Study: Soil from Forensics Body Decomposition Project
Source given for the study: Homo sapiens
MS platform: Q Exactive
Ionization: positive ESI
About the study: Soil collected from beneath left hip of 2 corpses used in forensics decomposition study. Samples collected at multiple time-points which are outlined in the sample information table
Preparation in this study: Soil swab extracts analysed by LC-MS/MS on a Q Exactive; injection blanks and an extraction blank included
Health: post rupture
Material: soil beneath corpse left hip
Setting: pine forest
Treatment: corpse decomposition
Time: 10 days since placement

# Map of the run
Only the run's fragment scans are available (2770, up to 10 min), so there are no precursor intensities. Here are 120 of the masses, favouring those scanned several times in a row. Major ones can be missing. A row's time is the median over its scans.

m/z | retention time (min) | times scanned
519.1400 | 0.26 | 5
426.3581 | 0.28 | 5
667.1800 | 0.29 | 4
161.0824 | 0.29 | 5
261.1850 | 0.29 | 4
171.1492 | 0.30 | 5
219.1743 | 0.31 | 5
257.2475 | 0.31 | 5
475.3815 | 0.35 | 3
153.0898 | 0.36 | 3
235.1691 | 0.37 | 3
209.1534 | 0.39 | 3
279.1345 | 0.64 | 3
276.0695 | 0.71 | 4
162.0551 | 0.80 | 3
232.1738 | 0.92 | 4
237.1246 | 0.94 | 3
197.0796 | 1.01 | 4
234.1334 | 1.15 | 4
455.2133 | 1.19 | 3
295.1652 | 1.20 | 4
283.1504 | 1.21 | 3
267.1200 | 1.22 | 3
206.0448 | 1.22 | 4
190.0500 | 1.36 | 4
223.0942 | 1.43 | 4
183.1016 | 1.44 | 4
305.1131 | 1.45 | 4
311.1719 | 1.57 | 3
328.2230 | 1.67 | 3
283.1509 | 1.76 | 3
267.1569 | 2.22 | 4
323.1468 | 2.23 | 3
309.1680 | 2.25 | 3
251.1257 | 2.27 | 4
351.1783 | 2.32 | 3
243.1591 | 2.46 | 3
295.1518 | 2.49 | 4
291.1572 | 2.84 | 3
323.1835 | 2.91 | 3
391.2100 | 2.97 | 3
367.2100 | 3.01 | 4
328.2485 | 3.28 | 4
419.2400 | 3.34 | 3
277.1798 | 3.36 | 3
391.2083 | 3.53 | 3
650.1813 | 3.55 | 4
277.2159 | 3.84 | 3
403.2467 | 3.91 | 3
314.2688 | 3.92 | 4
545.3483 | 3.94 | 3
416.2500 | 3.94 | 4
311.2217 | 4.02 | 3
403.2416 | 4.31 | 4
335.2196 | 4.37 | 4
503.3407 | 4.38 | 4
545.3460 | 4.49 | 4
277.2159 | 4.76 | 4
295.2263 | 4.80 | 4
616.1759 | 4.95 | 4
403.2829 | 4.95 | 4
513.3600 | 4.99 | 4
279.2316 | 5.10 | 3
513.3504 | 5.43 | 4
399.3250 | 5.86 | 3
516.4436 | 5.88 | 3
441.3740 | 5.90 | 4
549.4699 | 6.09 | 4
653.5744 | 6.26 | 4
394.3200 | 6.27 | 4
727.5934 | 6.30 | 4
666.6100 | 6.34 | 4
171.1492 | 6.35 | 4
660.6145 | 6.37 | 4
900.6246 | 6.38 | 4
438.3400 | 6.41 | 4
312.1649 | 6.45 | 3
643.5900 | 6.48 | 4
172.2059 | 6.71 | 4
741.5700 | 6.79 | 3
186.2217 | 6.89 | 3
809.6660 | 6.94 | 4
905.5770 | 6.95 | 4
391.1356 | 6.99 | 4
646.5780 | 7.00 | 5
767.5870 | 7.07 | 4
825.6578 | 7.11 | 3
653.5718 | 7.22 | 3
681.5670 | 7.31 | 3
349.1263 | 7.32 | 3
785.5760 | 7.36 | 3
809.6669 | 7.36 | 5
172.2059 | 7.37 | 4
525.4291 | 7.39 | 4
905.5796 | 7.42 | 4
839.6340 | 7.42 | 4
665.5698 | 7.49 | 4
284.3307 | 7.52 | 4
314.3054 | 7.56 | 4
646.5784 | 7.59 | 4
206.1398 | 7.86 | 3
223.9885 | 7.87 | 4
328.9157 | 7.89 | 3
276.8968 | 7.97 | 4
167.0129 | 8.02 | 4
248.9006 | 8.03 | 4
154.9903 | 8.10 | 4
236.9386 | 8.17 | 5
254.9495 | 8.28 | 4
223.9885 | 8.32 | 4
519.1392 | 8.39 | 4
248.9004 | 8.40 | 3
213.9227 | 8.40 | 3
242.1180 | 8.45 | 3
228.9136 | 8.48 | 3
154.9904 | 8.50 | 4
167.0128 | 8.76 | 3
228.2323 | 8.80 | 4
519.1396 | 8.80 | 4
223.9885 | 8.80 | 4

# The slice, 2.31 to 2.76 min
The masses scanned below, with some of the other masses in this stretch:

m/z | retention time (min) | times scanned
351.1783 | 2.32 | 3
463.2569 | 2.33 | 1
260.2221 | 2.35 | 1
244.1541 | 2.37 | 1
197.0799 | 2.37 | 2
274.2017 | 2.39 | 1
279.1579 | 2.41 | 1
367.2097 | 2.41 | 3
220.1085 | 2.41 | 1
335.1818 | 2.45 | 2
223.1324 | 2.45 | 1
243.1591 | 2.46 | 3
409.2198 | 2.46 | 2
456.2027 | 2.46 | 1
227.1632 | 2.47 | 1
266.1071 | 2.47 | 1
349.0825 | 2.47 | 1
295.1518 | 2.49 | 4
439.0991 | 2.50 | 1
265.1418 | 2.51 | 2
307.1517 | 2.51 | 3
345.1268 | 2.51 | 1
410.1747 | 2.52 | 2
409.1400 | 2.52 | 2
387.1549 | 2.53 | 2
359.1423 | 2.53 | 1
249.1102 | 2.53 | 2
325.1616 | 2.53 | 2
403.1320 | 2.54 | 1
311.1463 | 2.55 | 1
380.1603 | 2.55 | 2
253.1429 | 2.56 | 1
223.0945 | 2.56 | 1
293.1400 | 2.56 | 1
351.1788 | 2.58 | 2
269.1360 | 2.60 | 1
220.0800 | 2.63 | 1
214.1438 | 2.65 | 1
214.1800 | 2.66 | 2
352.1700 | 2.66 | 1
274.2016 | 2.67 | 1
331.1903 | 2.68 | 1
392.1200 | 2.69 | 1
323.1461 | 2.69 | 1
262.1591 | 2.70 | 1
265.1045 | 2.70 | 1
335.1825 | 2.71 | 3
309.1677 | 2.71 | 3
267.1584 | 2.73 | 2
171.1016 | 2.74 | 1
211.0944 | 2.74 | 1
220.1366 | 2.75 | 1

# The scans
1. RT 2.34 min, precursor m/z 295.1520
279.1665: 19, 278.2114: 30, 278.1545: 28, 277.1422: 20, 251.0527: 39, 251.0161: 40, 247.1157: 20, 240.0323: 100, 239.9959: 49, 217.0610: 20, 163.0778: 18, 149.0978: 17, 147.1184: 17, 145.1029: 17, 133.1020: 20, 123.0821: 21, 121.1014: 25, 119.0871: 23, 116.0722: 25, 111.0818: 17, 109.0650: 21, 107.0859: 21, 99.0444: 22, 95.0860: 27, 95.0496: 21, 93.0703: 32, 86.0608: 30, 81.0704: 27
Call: Mass differences fit H2O to 277.1422. By mass alone: 107.0859 C8H11+, 95.0860 C7H11+, 93.0703 C7H9+, 86.0608 C4H8NO+, 81.0704 C6H9+. Formula: undetermined. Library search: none.

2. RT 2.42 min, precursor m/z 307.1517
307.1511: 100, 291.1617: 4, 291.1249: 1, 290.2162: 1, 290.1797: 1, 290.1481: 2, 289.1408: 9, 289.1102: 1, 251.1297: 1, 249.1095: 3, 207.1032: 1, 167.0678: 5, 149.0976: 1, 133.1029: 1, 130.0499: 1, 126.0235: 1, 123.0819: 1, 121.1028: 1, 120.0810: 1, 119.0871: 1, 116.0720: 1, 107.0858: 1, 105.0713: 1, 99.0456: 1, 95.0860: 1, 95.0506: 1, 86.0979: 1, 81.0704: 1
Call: Mass differences fit H2O to 289.1408. By mass alone: 130.0499 C5H8NO3+, 120.0810 C8H10N+, 107.0858 C8H11+, 95.0860 C7H11+, 81.0704 C6H9+. Formula: undetermined. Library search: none.

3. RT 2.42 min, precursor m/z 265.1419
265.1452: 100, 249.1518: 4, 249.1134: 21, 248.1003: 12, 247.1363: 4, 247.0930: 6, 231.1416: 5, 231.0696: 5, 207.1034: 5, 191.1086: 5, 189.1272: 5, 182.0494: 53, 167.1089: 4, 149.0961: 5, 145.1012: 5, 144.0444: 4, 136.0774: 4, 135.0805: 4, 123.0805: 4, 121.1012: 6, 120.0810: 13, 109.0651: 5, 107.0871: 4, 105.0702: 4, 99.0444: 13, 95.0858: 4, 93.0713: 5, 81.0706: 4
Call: By mass alone: 120.0810 C8H10N+, 105.0702 C8H9+, 95.0858 C7H11+, 81.0706 C6H9+. Commonly read as 120.0810 (phenylalanine immonium), though other structures fit. Formula: undetermined. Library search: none.

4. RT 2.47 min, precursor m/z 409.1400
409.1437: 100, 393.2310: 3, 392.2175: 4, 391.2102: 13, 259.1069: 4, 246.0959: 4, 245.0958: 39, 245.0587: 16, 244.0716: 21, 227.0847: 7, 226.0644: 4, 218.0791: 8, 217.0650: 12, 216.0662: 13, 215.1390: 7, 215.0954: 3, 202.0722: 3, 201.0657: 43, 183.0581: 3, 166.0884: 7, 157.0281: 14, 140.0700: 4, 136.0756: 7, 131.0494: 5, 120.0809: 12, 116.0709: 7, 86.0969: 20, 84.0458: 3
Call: By mass alone: 120.0809 C8H10N+, 116.0709 C5H10NO2+, 86.0969 C5H12N+. Commonly read as 120.0809 (phenylalanine immonium), 86.0969 (leucine or isoleucine immonium), though other structures fit. Formula: undetermined. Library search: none.

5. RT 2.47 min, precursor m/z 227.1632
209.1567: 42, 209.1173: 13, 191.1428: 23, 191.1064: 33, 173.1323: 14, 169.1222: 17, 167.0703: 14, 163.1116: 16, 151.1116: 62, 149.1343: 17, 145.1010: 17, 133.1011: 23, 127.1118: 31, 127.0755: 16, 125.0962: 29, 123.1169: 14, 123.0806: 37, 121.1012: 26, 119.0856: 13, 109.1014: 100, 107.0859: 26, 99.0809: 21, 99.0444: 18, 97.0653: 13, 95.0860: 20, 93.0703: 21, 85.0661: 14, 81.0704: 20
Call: Mass differences fit 2 H2O to 191.1428, 3 H2O to 173.1323. By mass alone: 123.1169 C9H15+, 109.1014 C8H13+, 107.0859 C8H11+, 95.0860 C7H11+, 93.0703 C7H9+, 81.0704 C6H9+. Formula: undetermined. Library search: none.

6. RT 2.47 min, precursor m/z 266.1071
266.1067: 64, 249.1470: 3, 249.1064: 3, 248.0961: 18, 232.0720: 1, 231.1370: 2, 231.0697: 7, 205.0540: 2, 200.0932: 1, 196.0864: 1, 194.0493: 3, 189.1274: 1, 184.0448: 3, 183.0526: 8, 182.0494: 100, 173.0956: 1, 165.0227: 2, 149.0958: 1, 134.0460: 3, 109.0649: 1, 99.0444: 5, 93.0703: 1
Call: [M+H]+ of C11H15N5OS, probably CSc1nc(NCC=C(C)CO)c2[nH]cnc2n1.
Peaks:
  m/z 266.1067 C11H16N5OS+ (precursor)
  m/z 248.0961 C11H14N5S+ (H2O lost)
  m/z 231.0697 C11H11N4S+ (H2O + NH3 lost)
  m/z 182.0494 C6H8N5S+ from *Nc1nc(SC)nc2nc[nH]c12
Ranked candidates for C11H15N5OS [M+H]+:
  CSc1nc(NCC=C(C)CO)c2[nH]cnc2n1: 79%
  none of these: 21%

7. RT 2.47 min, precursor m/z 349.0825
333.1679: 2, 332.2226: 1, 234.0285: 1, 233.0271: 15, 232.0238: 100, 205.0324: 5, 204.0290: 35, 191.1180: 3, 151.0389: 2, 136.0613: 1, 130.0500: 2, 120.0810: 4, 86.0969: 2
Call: Tentative formulas, best first: C16H17N2O5S+, score 0.13. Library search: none.

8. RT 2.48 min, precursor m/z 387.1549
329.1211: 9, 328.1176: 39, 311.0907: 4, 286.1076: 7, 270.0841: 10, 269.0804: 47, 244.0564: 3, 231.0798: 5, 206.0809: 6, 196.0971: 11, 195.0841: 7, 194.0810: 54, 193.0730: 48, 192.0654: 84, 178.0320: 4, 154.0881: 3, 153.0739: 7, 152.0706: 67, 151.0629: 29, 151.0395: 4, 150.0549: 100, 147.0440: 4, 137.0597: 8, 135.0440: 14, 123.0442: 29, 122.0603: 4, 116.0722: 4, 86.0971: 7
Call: The ion is C20H23N2O6+. Likely class: Benzodioxanes.
Peaks:
  m/z 328.1176 C18H18NO5+ (C2H5NO lost)
  m/z 286.1076 C16H16NO4+ (C4H7NO2 lost)
  m/z 269.0804 C16H13O4+ (C4H10N2O2 lost)
  m/z 231.0798 C17H11O+
  m/z 206.0809 C11H12NO3+ (C9H11NO3 lost)
  m/z 196.0971 C10H14NO3+ (C10H9NO3 lost)
  m/z 194.0810 C10H12NO3+ (C10H11NO3 lost)
  m/z 193.0730 C10H11NO3+•
  m/z 192.0654 C10H10NO3+ (C10H13NO3 lost)
  m/z 152.0706 C8H10NO2+
  m/z 151.0629 C8H9NO2+•
  m/z 150.0549 C8H8NO2+
  m/z 147.0440 C9H7O2+
  m/z 137.0597 C8H9O2+
  m/z 135.0440 C8H7O2+
  m/z 123.0442 C7H7O2+
  m/z 86.0971 C5H12N+

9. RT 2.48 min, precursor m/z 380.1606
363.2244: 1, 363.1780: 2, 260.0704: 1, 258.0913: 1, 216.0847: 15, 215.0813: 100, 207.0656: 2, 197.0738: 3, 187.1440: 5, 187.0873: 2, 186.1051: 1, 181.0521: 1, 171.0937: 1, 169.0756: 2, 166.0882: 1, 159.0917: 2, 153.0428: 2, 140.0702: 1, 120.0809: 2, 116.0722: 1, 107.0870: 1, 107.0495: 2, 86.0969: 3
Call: C21H22N3O4+; most likely C21H21N3O4 as [M+H]+. No structure assigned.
Peaks:
  m/z 215.0813 C12H11N2O2+ (C9H11NO2 lost)

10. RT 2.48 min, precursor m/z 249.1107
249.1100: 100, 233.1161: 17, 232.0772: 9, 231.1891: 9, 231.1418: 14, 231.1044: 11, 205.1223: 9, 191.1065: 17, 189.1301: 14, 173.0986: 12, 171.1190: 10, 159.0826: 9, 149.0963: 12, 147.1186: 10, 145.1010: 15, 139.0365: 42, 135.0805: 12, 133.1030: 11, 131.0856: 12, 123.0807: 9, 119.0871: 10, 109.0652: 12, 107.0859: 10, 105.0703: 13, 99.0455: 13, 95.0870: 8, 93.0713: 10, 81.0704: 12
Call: Mass differences fit CO2 to 205.1223. By mass alone: 131.0856 C10H11+, 107.0859 C8H11+, 105.0703 C8H9+, 81.0704 C6H9+. Formula: undetermined. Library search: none.

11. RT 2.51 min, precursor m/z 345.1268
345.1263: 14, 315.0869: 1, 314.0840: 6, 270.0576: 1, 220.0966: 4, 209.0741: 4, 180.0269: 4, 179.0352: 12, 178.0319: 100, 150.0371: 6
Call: [M+H]+ of C18H20N2O3S, probably CNCCN1C(=O)C(O)C(c2ccc(O)cc2)Sc2ccccc21.
Peaks:
  m/z 345.1263 C18H21N2O3S+ (precursor)
  m/z 314.0840 C17H16NO3S+ (CH5N lost)
  m/z 209.0741 C10H13N2OS+ (C8H8O2 lost)
  m/z 178.0319 C9H8NOS+ (C9H13NO2 lost)
  m/z 150.0371 C8H8NS+ (C10H13NO3 lost)
Ranked candidates for C18H20N2O3S [M+H]+:
  CNCCN1C(=O)C(O)C(c2ccc(O)cc2)Sc2ccccc21: 78%
  none of these: 22%

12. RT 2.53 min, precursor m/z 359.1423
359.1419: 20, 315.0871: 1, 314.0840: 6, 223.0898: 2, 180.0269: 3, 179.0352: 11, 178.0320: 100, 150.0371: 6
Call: [M+H]+ of C19H22N2O3S, probably Deacetyl-O-demethyldiltiazem, CN(C)CCN1C(=O)C(O)C(c2ccc(O)cc2)Sc2ccccc21.
Peaks:
  m/z 359.1419 C19H23N2O3S+ (precursor)
  m/z 314.0840 C17H16NO3S+ (C2H7N lost)
  m/z 178.0320 C9H8NOS+ (C10H15NO2 lost)
  m/z 150.0371 C8H8NS+
Ranked candidates for C19H22N2O3S [M+H]+:
  Deacetyl-O-demethyldiltiazem, CN(C)CCN1C(=O)C(O)C(c2ccc(O)cc2)Sc2ccccc21: 72%
  none of these: 28%

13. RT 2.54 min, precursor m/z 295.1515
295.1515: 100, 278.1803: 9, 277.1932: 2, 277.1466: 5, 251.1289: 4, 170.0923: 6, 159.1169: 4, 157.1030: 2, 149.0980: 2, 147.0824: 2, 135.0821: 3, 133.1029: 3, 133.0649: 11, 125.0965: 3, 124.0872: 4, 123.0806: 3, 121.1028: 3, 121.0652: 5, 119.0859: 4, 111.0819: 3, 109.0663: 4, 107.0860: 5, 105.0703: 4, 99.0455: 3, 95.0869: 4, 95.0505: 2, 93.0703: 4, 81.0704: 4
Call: By mass alone: 119.0859 C9H11+, 107.0860 C8H11+, 105.0703 C8H9+, 93.0703 C7H9+, 81.0704 C6H9+. Formula: undetermined. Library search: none.

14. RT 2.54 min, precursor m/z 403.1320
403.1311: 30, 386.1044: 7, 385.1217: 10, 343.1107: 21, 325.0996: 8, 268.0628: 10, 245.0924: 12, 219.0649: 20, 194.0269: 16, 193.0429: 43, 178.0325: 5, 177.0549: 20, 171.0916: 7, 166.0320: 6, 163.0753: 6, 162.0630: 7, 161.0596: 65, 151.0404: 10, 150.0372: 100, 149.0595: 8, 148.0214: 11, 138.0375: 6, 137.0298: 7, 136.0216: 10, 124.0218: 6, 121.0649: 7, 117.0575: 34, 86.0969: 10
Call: C20H23N2O5S+; most likely C20H22N2O5S as [M+H]+. No structure assigned.
Peaks:
  m/z 403.1311 C20H23N2O5S+ (precursor)
  m/z 386.1044 C20H20NO5S+ (NH3 lost)
  m/z 385.1217 C20H21N2O4S+ (H2O lost)
  m/z 343.1107 C18H19N2O3S+ (C2H4O2 lost)
  m/z 325.0996 C18H17N2O2S+ (C2H6O3 lost)
  m/z 245.0924 C13H13N2O3+ (C7H10O2S lost)
  m/z 219.0649 C12H11O4+ (C8H12N2OS lost)
  m/z 194.0269 C9H8NO2S+
  m/z 193.0429 C9H9N2OS+
  m/z 178.0325 C9H8NOS+
  m/z 177.0549 C10H9O3+
  m/z 171.0916 C11H11N2+
  m/z 166.0320 C8H8NOS+
  m/z 163.0753 C10H11O2+
  m/z 161.0596 C10H9O2+
  m/z 150.0372 C8H8NS+
  m/z 149.0595 C9H9O2+
  m/z 148.0214 C8H6NS+
  m/z 138.0375 C7H8NS+
  m/z 136.0216 C7H6NS+
  m/z 124.0218 C6H6NS+
  m/z 121.0649 C8H9O+
  m/z 117.0575 C8H7N+•
  m/z 86.0969 C5H12N+

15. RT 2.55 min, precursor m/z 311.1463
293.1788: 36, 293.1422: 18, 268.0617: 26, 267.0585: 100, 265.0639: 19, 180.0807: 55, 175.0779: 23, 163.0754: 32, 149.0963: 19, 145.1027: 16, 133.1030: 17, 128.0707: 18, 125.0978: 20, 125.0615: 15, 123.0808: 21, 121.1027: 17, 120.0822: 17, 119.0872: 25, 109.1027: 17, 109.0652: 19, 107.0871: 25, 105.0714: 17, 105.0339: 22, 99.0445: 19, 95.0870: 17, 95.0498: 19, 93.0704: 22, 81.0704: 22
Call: By mass alone: 95.0498 C6H7O+, 93.0704 C7H9+, 81.0704 C6H9+. Formula: undetermined. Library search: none.

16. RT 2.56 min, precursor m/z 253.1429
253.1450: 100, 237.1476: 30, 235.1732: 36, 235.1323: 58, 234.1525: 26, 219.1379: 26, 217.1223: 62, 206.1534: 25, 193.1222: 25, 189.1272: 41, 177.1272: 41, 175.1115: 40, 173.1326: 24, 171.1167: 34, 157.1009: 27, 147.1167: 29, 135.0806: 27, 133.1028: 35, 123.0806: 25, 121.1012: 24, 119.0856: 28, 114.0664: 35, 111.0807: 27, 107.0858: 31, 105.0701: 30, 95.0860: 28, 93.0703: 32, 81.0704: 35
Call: C14H21O4+; most likely C14H20O4 as [M+H]+. No structure assigned.
Peaks:
  m/z 253.1450 C14H21O4+ (precursor)
  m/z 235.1323 C14H19O3+ (H2O lost)
  m/z 217.1223 C14H17O2+ (2 H2O lost)
  m/z 193.1222 C12H17O2+ (C2H4O2 lost)
  m/z 189.1272 C13H17O+ (CH2O2 + H2O lost)
  m/z 177.1272 C12H17O+ (C2H4O3 lost)
  m/z 175.1115 C12H15O+ (C2H6O3 lost)
  m/z 173.1326 C13H17+ (CH4O4 lost)
  m/z 171.1167 C13H15+
  m/z 157.1009 C12H13+
  m/z 135.0806 C9H11O+ (C5H10O3 lost)
  m/z 123.0806 C8H11O+ (C6H10O3 lost)
  m/z 119.0856 C9H11+ (C5H10O4 lost)
  m/z 111.0807 C7H11O+ (C7H10O3 lost)
  m/z 107.0858 C8H11+ (C6H10O4 lost)
  m/z 105.0701 C8H9+ (C6H12O4 lost)
  m/z 95.0860 C7H11+ (C7H10O4 lost)
  m/z 93.0703 C7H9+ (C7H12O4 lost)
  m/z 81.0704 C6H9+ (C8H12O4 lost)

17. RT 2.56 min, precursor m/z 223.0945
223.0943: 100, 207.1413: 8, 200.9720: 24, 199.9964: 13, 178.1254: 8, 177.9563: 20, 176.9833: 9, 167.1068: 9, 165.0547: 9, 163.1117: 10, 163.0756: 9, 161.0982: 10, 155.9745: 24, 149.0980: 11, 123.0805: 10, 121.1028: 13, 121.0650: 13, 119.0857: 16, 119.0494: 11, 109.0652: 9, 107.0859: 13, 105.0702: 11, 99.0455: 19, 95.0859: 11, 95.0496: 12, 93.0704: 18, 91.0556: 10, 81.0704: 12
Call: C10H16NaO4+; most likely C10H16O4 as [M+Na]+. No structure assigned.

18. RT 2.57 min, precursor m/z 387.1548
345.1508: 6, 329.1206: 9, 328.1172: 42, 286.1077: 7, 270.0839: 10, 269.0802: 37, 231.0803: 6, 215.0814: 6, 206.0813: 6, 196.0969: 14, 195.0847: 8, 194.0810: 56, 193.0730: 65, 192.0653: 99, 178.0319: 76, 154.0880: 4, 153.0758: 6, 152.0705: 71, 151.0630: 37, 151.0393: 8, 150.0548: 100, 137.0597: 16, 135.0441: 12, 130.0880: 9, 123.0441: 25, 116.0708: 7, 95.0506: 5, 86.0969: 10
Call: The ion is C20H23N2O6+.
Peaks:
  m/z 328.1172 C18H18NO5+ (C2H5NO lost)
  m/z 286.1077 C16H16NO4+ (C4H7NO2 lost)
  m/z 269.0802 C16H13O4+ (C4H10N2O2 lost)
  m/z 231.0803 C17H11O+
  m/z 215.0814 C12H11N2O2+ (C8H12O4 lost)
  m/z 206.0813 C11H12NO3+ (C9H11NO3 lost)
  m/z 196.0969 C10H14NO3+ (C10H9NO3 lost)
  m/z 194.0810 C10H12NO3+ (C10H11NO3 lost)
  m/z 193.0730 C10H11NO3+•
  m/z 192.0653 C10H10NO3+ (C10H13NO3 lost)
  m/z 152.0705 C8H10NO2+
  m/z 151.0630 C8H9NO2+•
  m/z 151.0393 C8H7O3+
  m/z 150.0548 C8H8NO2+
  m/z 137.0597 C8H9O2+
  m/z 135.0441 C8H7O2+
  m/z 123.0441 C7H7O2+
  m/z 116.0708 C5H10NO2+
  m/z 86.0969 C5H12N+

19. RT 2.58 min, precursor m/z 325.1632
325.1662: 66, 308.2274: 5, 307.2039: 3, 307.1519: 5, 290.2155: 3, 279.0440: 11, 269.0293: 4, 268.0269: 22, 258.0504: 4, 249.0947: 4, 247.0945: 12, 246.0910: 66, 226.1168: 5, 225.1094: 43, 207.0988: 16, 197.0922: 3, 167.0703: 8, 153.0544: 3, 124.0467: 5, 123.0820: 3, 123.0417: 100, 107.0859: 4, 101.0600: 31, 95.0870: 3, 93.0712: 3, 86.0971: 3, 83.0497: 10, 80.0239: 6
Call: By mass alone: 83.0497 C5H7O+, 80.0239 C3H2N3+. Formula: undetermined. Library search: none.

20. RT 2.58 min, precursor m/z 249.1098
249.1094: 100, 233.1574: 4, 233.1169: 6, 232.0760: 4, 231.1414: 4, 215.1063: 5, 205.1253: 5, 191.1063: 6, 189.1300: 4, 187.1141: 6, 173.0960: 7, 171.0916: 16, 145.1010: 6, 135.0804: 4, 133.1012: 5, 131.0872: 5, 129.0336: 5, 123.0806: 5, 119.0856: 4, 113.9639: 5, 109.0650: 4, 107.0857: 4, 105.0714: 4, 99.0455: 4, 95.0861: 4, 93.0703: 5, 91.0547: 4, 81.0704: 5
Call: Ion formula probably C12H18NaO4+.

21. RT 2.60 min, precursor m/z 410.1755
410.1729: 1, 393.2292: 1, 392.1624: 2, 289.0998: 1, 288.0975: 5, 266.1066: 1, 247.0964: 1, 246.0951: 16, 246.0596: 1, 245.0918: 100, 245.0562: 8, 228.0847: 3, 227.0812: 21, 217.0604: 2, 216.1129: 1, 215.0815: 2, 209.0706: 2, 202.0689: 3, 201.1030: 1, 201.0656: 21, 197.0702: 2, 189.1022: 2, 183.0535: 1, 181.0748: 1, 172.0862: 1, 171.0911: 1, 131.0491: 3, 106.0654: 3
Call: Tentative formulas, best first: C19H28N3O5S+, score 0.12. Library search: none.

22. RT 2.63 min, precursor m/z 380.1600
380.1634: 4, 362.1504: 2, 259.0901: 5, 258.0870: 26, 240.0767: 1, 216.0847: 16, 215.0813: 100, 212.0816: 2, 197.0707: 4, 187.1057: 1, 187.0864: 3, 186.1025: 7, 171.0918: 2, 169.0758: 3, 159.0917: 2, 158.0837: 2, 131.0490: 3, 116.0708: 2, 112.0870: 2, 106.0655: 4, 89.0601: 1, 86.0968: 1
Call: C21H22N3O4+; most likely C21H21N3O4 as [M+H]+. No structure assigned.
Peaks:
  m/z 380.1634 C21H22N3O4+ (precursor)
  m/z 258.0870 C13H12N3O3+ (C8H10O lost)
  m/z 215.0813 C12H11N2O2+ (C9H11NO2 lost)
  m/z 186.1025 C11H12N3+ (C10H10O4 lost)
  m/z 106.0655 C7H8N+

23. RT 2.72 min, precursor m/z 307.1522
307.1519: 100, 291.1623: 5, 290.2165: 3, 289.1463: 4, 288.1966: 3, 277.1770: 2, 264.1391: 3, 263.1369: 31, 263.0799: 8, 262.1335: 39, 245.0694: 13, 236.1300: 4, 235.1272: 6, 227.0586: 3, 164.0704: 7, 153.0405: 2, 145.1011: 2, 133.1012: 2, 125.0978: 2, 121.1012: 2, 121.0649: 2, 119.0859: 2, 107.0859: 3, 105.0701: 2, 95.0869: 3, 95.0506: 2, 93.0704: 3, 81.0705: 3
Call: Ion formula probably C15H24NaO5+. This ion alone may not settle the call.

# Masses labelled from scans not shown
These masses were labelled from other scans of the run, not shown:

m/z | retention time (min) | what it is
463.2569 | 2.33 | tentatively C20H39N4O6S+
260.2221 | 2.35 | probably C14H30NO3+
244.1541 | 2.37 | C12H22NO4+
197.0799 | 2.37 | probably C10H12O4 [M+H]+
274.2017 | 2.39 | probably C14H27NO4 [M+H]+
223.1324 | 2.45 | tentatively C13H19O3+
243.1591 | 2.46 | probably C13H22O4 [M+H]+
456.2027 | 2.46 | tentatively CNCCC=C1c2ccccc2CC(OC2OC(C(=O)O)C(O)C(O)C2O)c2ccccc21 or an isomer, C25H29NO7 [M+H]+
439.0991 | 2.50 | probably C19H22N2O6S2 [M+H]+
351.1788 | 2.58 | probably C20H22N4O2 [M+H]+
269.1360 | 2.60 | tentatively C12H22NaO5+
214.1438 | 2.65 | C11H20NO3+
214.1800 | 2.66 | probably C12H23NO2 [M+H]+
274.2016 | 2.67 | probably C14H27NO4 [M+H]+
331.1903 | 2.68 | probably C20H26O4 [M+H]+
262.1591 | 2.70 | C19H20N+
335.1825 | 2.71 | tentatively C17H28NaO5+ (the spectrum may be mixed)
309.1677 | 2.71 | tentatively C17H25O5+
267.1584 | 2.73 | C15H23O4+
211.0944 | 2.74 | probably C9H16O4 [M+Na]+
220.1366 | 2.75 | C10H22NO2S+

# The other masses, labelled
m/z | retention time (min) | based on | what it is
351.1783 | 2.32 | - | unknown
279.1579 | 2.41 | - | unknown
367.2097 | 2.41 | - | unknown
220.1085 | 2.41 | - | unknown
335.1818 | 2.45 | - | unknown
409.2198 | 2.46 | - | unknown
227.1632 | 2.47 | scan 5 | unknown
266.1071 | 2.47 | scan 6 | likely CSc1nc(NCC=C(C)CO)c2[nH]cnc2n1, C11H15N5OS [M+H]+
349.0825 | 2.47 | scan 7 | unknown
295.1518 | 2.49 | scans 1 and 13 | unknown
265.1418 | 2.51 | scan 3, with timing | probably [M+Na]+ of the molecule that gives 243.1591 (C13H22O4)
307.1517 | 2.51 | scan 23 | tentatively C15H24NaO5+
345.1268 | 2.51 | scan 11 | likely CNCCN1C(=O)C(O)C(c2ccc(O)cc2)Sc2ccccc21, C18H20N2O3S [M+H]+
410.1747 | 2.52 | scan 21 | unknown
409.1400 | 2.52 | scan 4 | unknown
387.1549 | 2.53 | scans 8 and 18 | C20H23N2O6+
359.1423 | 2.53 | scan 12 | likely Deacetyl-O-demethyldiltiazem, C19H22N2O3S [M+H]+
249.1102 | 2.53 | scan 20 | tentatively C12H18NaO4+
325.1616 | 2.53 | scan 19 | unknown
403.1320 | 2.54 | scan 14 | probably C20H22N2O5S [M+H]+
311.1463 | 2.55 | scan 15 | unknown
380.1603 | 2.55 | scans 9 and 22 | probably C21H21N3O4 [M+H]+
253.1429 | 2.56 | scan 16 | probably C14H20O4 [M+H]+
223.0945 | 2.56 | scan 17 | probably C10H16O4 [M+Na]+
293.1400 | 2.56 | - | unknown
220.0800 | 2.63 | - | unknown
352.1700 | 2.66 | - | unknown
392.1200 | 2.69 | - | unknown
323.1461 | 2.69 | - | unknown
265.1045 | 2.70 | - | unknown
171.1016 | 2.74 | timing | probably [M+H-H2O]+ of the molecule that gives 211.0944 (C9H16O4)

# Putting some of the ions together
- At 2.46 min, 2 masses probably come from one molecule, C13H22O4: 243.1591 [M+H]+ and 265.1418 [M+Na]+.
- At 2.74 min, 2 masses probably come from one molecule, C9H16O4: 211.0944 [M+Na]+ and 171.1016 [M+H-H2O]+.